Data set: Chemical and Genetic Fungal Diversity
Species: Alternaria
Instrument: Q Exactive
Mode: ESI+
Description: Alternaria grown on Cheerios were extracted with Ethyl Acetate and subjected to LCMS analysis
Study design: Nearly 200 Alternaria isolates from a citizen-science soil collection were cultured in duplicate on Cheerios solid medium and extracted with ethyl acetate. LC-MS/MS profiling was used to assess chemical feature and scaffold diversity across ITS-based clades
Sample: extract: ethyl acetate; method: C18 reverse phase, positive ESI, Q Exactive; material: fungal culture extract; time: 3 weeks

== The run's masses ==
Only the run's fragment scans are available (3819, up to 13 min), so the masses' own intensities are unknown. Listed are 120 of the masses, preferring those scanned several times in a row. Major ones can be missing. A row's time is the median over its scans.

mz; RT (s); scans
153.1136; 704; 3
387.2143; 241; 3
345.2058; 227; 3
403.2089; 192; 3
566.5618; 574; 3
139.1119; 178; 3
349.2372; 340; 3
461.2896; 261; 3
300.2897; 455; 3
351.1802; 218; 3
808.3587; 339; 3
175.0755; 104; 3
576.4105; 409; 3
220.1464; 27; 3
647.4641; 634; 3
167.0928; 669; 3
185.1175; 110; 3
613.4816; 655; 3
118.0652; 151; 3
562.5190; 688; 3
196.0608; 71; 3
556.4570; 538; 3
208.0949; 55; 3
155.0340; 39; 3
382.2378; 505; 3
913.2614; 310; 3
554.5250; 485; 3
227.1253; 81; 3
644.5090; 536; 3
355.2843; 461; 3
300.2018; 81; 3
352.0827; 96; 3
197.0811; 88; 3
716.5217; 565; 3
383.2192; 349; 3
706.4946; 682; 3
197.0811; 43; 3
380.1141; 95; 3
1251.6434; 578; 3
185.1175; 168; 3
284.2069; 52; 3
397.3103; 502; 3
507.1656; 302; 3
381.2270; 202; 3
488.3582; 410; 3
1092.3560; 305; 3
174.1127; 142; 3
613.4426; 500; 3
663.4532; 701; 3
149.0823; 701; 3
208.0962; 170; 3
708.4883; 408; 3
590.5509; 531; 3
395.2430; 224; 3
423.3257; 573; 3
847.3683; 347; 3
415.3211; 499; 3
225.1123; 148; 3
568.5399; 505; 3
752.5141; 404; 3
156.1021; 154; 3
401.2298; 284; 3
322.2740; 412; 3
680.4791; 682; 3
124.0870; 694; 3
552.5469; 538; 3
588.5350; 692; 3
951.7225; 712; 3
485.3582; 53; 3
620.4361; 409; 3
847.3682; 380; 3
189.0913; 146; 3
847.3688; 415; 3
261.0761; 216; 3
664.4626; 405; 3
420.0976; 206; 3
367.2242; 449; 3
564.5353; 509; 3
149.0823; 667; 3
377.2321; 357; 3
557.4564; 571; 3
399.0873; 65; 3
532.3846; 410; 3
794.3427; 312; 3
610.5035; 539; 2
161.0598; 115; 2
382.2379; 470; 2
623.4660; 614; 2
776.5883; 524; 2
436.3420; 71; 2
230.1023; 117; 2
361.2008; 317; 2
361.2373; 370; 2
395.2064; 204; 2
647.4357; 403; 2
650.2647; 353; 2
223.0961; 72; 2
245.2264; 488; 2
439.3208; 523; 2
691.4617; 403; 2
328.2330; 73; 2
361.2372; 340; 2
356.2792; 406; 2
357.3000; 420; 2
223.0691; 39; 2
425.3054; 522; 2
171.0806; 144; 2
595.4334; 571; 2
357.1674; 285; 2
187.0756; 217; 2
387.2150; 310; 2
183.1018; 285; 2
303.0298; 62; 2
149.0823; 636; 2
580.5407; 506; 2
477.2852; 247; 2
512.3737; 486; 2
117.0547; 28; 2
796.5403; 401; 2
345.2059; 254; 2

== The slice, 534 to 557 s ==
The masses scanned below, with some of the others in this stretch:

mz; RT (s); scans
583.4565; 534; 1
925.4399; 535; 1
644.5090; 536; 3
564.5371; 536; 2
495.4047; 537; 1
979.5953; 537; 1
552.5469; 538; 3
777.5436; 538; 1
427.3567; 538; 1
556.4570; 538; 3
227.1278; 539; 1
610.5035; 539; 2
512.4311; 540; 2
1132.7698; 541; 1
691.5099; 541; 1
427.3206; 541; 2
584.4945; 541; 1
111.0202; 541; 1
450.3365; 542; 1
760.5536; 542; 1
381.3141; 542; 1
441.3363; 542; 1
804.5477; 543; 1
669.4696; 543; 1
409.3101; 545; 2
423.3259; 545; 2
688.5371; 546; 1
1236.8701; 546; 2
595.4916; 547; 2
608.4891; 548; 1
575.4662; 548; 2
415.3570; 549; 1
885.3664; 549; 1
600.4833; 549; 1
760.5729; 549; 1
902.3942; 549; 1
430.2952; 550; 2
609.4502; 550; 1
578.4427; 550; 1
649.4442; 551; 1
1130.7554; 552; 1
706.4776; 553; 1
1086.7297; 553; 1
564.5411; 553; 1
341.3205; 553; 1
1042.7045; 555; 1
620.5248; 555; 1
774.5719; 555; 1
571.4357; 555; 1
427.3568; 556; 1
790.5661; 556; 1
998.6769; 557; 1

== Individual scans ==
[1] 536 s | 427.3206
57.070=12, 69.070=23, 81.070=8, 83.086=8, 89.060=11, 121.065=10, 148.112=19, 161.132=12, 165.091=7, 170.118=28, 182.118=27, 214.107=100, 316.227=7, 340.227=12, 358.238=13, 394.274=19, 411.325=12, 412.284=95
Composition C28H43O3+; not identified further. This scan alone may not settle the call. Much of the strong signal is not assigned to this ion.

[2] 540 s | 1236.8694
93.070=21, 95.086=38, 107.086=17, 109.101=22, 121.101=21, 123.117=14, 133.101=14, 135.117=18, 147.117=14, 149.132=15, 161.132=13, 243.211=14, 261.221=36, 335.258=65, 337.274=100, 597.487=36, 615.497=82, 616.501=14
By mass alone: 161.132 C12H17+, 149.132 C11H17+, 147.117 C11H15+, 135.117 C10H15+, 133.101 C10H13+, 123.117 C9H15+, 109.101 C8H13+, 107.086 C8H11+, 95.086 C7H11+, 93.070 C7H9+.

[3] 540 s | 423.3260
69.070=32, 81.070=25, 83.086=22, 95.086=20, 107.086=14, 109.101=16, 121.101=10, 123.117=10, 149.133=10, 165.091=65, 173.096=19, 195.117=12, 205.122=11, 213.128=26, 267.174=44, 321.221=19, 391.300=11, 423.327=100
Best ion formula, uncertain: C29H43O2+. Confidence 0.64.
Fragment ions: 423.327 C29H43O2+ precursor | 391.300 C28H39O+ loss of CH4O | 321.221 C23H29O+ loss of C6H14O | 267.174 C19H23O+ loss of C10H20O | 213.128 C15H17O+ | 205.122 C13H17O2+ | 195.117 C15H15+ | 173.096 C12H13O+ | 165.091 C10H13O2+ | 149.133 C11H17+ | 123.117 C9H15+ | 109.101 C8H13+ | 107.086 C8H11+ | 95.086 C7H11+ | 83.086 C6H11+ | 81.070 C6H9+ | 69.070 C5H9+

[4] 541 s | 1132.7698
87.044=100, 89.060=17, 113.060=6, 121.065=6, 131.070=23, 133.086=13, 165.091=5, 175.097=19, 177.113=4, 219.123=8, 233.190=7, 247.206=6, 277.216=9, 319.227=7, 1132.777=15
By mass alone: 133.086 C6H13O3+, 131.070 C6H11O3+, 121.065 C8H9O+, 113.060 C6H9O2+, 89.060 C4H9O2+, 87.044 C4H7O2+.

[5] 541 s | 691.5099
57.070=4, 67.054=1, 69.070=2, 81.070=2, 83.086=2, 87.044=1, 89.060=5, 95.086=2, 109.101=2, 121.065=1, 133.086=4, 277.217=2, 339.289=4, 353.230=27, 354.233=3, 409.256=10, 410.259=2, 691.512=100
By mass alone: 133.086 C6H13O3+, 121.065 C8H9O+, 109.101 C8H13+, 95.086 C7H11+, 89.060 C4H9O2+, 87.044 C4H7O2+, 83.086 C6H11+, 81.070 C6H9+, 69.070 C5H9+, 67.054 C5H7+, 57.070 C4H9+. Formula candidates: C39H72NaO8+, score 0.09.

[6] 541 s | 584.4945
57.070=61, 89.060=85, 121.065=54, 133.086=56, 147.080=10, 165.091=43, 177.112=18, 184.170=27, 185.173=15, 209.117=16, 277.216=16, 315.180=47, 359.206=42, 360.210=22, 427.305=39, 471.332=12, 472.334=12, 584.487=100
By mass alone: 133.086 C6H13O3+, 121.065 C8H9O+, 89.060 C4H9O2+, 57.070 C4H9+.

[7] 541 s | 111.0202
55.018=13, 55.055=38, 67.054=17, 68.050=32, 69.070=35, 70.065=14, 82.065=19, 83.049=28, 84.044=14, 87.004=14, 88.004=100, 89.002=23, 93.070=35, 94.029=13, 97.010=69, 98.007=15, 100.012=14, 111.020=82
By mass alone: 55.018 C3H3O+.

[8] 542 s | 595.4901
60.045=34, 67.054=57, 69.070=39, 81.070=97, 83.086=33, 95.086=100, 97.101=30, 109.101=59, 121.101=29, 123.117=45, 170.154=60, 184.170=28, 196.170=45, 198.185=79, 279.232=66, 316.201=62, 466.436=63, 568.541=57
By mass alone: 170.154 C10H20NO+, 123.117 C9H15+, 109.101 C8H13+, 97.101 C7H13+, 95.086 C7H11+, 83.086 C6H11+, 81.070 C6H9+, 69.070 C5H9+, 67.054 C5H7+, 60.045 C2H6NO+.

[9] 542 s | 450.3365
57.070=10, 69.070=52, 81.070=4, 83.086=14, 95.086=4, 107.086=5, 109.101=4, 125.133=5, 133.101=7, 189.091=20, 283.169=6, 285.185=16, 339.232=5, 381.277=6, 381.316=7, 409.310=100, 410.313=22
Formula candidates: C30H44NO2+, score 0.74. If C30H44NO2+: assigned product ions: 409.310 C28H41O2+, 381.316 C27H41O+, 339.232 C23H31O2+, 285.185 C19H25O2+, 283.169 C19H23O2+, 189.091 C12H13O2+, 133.101 C10H13+, 125.133 C9H17+, 109.101 C8H13+, 107.086 C8H11+, 95.086 C7H11+, 83.086 C6H11+, 81.070 C6H9+, 69.070 C5H9+, 57.070 C4H9+.

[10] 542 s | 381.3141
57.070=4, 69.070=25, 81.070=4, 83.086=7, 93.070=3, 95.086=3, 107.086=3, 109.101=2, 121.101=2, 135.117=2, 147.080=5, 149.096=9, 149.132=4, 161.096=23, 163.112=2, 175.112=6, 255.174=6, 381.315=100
Best ion formula, uncertain: C27H41O+. Confidence 0.63.
Fragment ions: 381.315 C27H41O+ precursor | 255.174 C18H23O+ loss of C9H18 | 175.112 C12H15O+ | 163.112 C11H15O+ | 161.096 C11H13O+ | 149.132 C11H17+ | 149.096 C10H13O+ | 147.080 C10H11O+ | 135.117 C10H15+ | 109.101 C8H13+ | 107.086 C8H11+ | 95.086 C7H11+ | 93.070 C7H9+ | 83.086 C6H11+ | 81.070 C6H9+ | 69.070 C5H9+ | 57.070 C4H9+

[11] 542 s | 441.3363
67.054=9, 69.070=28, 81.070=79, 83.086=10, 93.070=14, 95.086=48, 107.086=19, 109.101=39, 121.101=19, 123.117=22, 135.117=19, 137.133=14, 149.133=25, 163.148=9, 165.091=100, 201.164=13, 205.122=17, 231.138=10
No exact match. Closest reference: Alpha-Boswellic acid, CC1(C)CCC2(C)CCC3(C)C(=CCC4C5(C)CCC(O)C(C)(C(=O)O)C5CCC43C)C2C1 ([M+H]+ 457.3676), shifted by -16.0313 (-CH4). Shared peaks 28, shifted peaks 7. That gives C29H44O3 ([M+H]+). The formula is firmer than the structure.
Fragment ions: 205.122 C13H17O2+ | 201.164 C15H21+ | 163.148 C12H19+ | 149.133 C11H17+ | 137.133 C10H17+ | 135.117 C10H15+ | 123.117 C9H15+ | 109.101 C8H13+ | 107.086 C8H11+ | 95.086 C7H11+ | 93.070 C7H9+ | 83.086 C6H11+ | 81.070 C6H9+ | 69.070 C5H9+ | 67.054 C5H7+

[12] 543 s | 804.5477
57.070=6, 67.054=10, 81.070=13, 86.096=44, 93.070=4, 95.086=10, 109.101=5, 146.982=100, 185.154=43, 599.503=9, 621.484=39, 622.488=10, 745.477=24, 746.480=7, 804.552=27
A weak lead: PC 36:4, C44H80NO8P, [M+Na]+. Confidence 0.59.
Fragment ions: 804.552 C44H80NNaO8P+ precursor | 745.477 C41H71NaO8P+ loss of C3H9N | 185.154 C11H21O2+ | 146.982 C2H5NaO4P+ | 109.101 C8H13+ | 95.086 C7H11+ | 93.070 C7H9+ | 86.096 C5H12N+ | 81.070 C6H9+ | 67.054 C5H7+ | 57.070 C4H9+

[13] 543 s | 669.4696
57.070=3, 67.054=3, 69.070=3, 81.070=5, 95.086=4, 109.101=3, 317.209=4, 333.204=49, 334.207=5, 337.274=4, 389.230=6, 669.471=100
Best ion formula, uncertain: C39H66NaO7+.
Fragment ions: 669.471 C39H66NaO7+ precursor | 389.230 C21H34NaO5+ | 337.274 C21H37O3+ | 333.204 C18H30NaO4+ | 317.209 C18H30NaO3+ | 109.101 C8H13+ | 95.086 C7H11+ | 81.070 C6H9+ | 69.070 C5H9+ | 67.054 C5H7+ | 57.070 C4H9+

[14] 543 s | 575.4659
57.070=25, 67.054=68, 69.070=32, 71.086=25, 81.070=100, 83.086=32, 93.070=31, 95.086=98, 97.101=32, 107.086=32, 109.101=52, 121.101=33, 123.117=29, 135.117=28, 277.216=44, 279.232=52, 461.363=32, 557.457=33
Best ion formula, uncertain: C36H63O5+.
Fragment ions: 557.457 C36H61O4+ loss of H2O | 461.363 C29H49O4+ loss of C7H14O | 279.232 C18H31O2+ | 277.216 C18H29O2+ | 135.117 C10H15+ | 123.117 C9H15+ | 109.101 C8H13+ | 107.086 C8H11+ | 97.101 C7H13+ | 95.086 C7H11+ | 93.070 C7H9+ | 83.086 C6H11+ | 81.070 C6H9+ | 71.086 C5H11+ | 69.070 C5H9+ | 67.054 C5H7+ | 57.070 C4H9+

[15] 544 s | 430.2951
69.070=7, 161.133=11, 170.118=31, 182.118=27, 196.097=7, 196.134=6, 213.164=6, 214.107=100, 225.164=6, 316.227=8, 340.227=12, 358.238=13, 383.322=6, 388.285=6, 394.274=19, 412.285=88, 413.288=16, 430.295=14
[M+H]+ of C26H39NO4; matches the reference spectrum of CCC(C)c1c(O)c(C(=O)C2C3C(C)CC(C)CC3C=CC2C2(C)OC2C)c(O)n1C.
Fragment ions: 430.295 C26H40NO4+ precursor | 412.285 C26H38NO3+ loss of H2O | 394.274 C26H36NO2+ loss of 2 H2O | 388.285 C24H38NO3+ loss of C2H2O | 358.238 C22H32NO3+ loss of C4H8O | 340.227 C22H30NO2+ loss of C4H10O2 | 316.227 C20H30NO2+ loss of C6H10O2 | 225.164 C17H21+ | 214.107 C10H16NO4+ | 213.164 C16H21+ | 196.134 C11H18NO2+ | 196.097 C10H14NO3+ | 182.118 C10H16NO2+ | 170.118 C9H16NO2+ | 161.133 C12H17+ | 69.070 C5H9+

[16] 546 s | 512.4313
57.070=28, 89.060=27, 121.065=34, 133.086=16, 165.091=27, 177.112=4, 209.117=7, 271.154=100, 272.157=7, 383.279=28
Ion C30H58NO5+, likely [M+NH4]+ of C30H54O5; structure open. Confidence 0.96.
Fragment ions: 383.279 C22H39O5+ loss of C8H19N | 271.154 C14H23O5+ | 209.117 C12H17O3+ | 165.091 C10H13O2+ | 121.065 C8H9O+ | 57.070 C4H9+

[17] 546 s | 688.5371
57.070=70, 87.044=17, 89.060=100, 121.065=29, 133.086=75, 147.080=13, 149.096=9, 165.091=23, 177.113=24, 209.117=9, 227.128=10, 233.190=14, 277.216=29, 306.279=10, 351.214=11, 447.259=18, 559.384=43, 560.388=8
Ion C38H74NO9+, likely [M+NH4]+ of C38H70O9; structure open. Confidence 0.90.
Fragment ions: 559.384 C30H55O9+ loss of C8H19N | 447.259 C22H39O9+ | 306.279 C20H36NO+ | 277.216 C18H29O2+ | 233.190 C16H25O+ | 227.128 C12H19O4+ | 209.117 C12H17O3+ | 165.091 C10H13O2+ | 149.096 C10H13O+ | 147.080 C10H11O+ | 121.065 C8H9O+ | 87.044 C4H7O2+ | 57.070 C4H9+
Ranked candidates for C38H70O9 [M+NH4]+: 7% CCCCCCCCOCCOCCOCCOCCOCCOCCOCCOCCOc1ccc(CCCCCCCC)cc1 | 5% CC(C)(C)CC(C)(C)c1ccc(OCCOCCOCCOCCOCCOCCOCCOCCO)c(C(C)(C)CC(C)(C)C)c1 (in silico) | 88% other

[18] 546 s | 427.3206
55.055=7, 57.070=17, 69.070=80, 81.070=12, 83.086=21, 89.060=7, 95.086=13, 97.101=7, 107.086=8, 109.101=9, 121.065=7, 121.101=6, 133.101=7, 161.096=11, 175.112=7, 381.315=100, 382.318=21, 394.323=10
Composition C28H43O3+; not identified further. Confidence 0.99.
Fragment ions: 381.315 C27H41O+ loss of CH2O2 | 175.112 C12H15O+ | 161.096 C11H13O+ | 133.101 C10H13+ | 121.065 C8H9O+ | 109.101 C8H13+ | 107.086 C8H11+ | 97.101 C7H13+ | 95.086 C7H11+ | 83.086 C6H11+ | 81.070 C6H9+ | 69.070 C5H9+ | 57.070 C4H9+ | 55.055 C4H7+

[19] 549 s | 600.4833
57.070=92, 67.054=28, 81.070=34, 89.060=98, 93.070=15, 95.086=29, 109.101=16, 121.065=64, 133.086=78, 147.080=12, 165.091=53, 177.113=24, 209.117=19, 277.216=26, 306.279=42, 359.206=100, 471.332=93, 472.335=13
Composition C34H66NO7+; not identified further. Confidence 0.96.
Fragment ions: 471.332 C26H47O7+ loss of C8H19N | 359.206 C18H31O7+ | 306.279 C20H36NO+ | 277.216 C18H29O2+ | 209.117 C12H17O3+ | 165.091 C10H13O2+ | 147.080 C10H11O+ | 121.065 C8H9O+ | 109.101 C8H13+ | 95.086 C7H11+ | 93.070 C7H9+ | 81.070 C6H9+ | 67.054 C5H7+ | 57.070 C4H9+

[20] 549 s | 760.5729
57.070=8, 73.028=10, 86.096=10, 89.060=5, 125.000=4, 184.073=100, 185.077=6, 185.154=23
By mass alone: 86.096 C5H12N+, 73.028 C3H5O2+, 57.070 C4H9+.

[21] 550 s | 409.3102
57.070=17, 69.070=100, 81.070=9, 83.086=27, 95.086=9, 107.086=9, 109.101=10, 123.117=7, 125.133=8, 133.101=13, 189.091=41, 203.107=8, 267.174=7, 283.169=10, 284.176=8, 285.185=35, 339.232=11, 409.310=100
Ion C28H41O2+, likely [M+H]+ of C28H40O2; structure open. Confidence 0.82. Likely class: Steroids and steroid derivatives.
Fragment ions: 409.310 C28H41O2+ precursor | 339.232 C23H31O2+ loss of C5H10 | 285.185 C19H25O2+ loss of C9H16 | 283.169 C19H23O2+ loss of C9H18 | 267.174 C19H23O+ loss of C9H18O | 203.107 C13H15O2+ | 189.091 C12H13O2+ | 133.101 C10H13+ | 125.133 C9H17+ | 123.117 C9H15+ | 109.101 C8H13+ | 107.086 C8H11+ | 95.086 C7H11+ | 83.086 C6H11+ | 81.070 C6H9+ | 69.070 C5H9+ | 57.070 C4H9+
Ranked candidates for C28H40O2 [M+H]+: 14% ganodesterone, CC(C)C(C)C=CC(C)C1CCC2C3=CC(=O)C4=CC(=O)CCC4(C)C3CCC21C | 10% CC(C)C(C)C=CC(C)C1CCC2C3=C(CCC21C)C1(C)CCC(=O)CC1=CC3=O (in silico) | 76% other

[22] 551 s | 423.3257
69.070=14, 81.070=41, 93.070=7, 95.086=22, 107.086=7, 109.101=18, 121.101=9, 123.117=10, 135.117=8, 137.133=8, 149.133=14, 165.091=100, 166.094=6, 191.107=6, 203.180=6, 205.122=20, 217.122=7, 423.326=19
Appears at about the same time as scan 11, and together they fit one molecule, C29H44O3, as [M+H]+ there and [M+H-H2O]+ here. So this ion is probably C29H43O2+.
Fragment ions: 423.326 C29H43O2+ precursor | 217.122 C14H17O2+ | 205.122 C13H17O2+ | 203.180 C15H23+ | 191.107 C12H15O2+ | 165.091 C10H13O2+ | 149.133 C11H17+ | 137.133 C10H17+ | 135.117 C10H15+ | 123.117 C9H15+ | 109.101 C8H13+ | 107.086 C8H11+ | 95.086 C7H11+ | 93.070 C7H9+ | 81.070 C6H9+ | 69.070 C5H9+

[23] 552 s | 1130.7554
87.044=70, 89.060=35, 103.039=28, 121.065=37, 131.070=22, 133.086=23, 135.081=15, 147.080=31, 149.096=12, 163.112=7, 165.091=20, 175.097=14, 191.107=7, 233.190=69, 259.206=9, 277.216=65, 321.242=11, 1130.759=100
By mass alone: 163.112 C11H15O+, 149.096 C10H13O+, 135.081 C9H11O+, 133.086 C6H13O3+, 131.070 C6H11O3+, 121.065 C8H9O+, 103.039 C4H7O3+, 89.060 C4H9O2+, 87.044 C4H7O2+.

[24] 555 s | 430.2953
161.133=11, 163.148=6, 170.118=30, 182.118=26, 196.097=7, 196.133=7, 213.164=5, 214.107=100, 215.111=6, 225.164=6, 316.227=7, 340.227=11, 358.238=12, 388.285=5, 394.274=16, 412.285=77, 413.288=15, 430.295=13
C26H39NO4, [M+H]+, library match (level 2). SMILES CCC(C)c1c(O)c(C(=O)C2C3C(C)CC(C)CC3C=CC2C2(C)OC2C)c(O)n1C.
Fragment ions: 430.295 C26H40NO4+ precursor | 412.285 C26H38NO3+ loss of H2O | 394.274 C26H36NO2+ loss of 2 H2O | 388.285 C24H38NO3+ loss of C2H2O | 358.238 C22H32NO3+ loss of C4H8O | 340.227 C22H30NO2+ loss of C4H10O2 | 316.227 C20H30NO2+ loss of C6H10O2 | 225.164 C17H21+ | 214.107 C10H16NO4+ | 213.164 C16H21+ | 196.133 C11H18NO2+ | 196.097 C10H14NO3+ | 182.118 C10H16NO2+ | 170.118 C9H16NO2+ | 163.148 C12H19+ | 161.133 C12H17+

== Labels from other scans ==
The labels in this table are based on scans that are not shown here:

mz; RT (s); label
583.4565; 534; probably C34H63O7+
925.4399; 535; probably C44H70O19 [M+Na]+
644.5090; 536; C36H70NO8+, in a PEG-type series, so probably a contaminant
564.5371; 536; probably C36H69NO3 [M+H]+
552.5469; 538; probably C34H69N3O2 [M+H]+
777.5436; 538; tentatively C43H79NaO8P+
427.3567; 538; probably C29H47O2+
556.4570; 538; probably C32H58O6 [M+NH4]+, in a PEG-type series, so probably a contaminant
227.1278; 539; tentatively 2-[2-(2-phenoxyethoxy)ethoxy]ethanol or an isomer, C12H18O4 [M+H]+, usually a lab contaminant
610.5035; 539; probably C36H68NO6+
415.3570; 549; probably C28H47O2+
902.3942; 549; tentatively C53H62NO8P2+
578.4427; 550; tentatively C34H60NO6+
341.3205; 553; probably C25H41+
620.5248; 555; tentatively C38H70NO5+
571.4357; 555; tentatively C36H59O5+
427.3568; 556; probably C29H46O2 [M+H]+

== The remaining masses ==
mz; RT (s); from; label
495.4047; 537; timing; probably [M+H]+ of the molecule that gives 512.4311 (C30H54O5), in a PEG-type series, so probably a contaminant
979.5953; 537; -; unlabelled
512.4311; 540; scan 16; probably C30H54O5 [M+NH4]+, in a PEG-type series, so probably a contaminant
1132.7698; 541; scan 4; unlabelled
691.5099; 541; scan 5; unlabelled
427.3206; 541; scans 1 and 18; probably C28H43O3+ (the spectrum may be mixed)
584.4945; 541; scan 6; unlabelled
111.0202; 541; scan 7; unlabelled
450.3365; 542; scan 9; unlabelled
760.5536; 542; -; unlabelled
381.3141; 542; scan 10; tentatively C27H41O+
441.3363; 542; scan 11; probably C29H44O3 [M+H]+
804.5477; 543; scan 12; tentatively PC 36:4, C44H80NO8P [M+Na]+
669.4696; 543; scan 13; tentatively C39H66NaO7+
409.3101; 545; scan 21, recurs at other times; probably C28H40O2 [M+H]+ (perhaps background, or a peak's tail)
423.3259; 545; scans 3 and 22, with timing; probably [M+H-H2O]+ of the molecule that gives 441.3363 (C29H44O3)
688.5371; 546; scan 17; probably C38H70O9 [M+NH4]+, in a PEG-type series, so probably a contaminant
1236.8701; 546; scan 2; unlabelled
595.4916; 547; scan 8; unlabelled
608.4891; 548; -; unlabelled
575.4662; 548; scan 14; tentatively C36H63O5+
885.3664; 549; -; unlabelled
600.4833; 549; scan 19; C34H66NO7+, in a PEG-type series, so probably a contaminant
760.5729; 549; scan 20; unlabelled
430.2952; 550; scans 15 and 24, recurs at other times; putatively CCC(C)c1c(O)c(C(=O)C2C3C(C)CC(C)CC3C=CC2C2(C)OC2C)c(O)n1C, C26H39NO4 [M+H]+ (perhaps background, or a peak's tail)
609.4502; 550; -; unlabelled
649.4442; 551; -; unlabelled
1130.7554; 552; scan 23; unlabelled
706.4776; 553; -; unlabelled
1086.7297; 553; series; probably an ethoxylated polymer, one of a series with steps of C2H4O
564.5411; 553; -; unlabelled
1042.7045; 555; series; probably an ethoxylated polymer, one of a series with steps of C2H4O
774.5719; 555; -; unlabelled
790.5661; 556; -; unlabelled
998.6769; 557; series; probably an ethoxylated polymer, one of a series with steps of C2H4O

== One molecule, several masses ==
- At 540 s, 2 masses probably come from one molecule, C30H54O5, in a PEG-type series, so probably a contaminant: 512.4311 [M+NH4]+ and 495.4047 [M+H]+.
- At 542 s, 2 masses probably come from one molecule, C29H44O3: 441.3363 [M+H]+ and 423.3259 [M+H-H2O]+.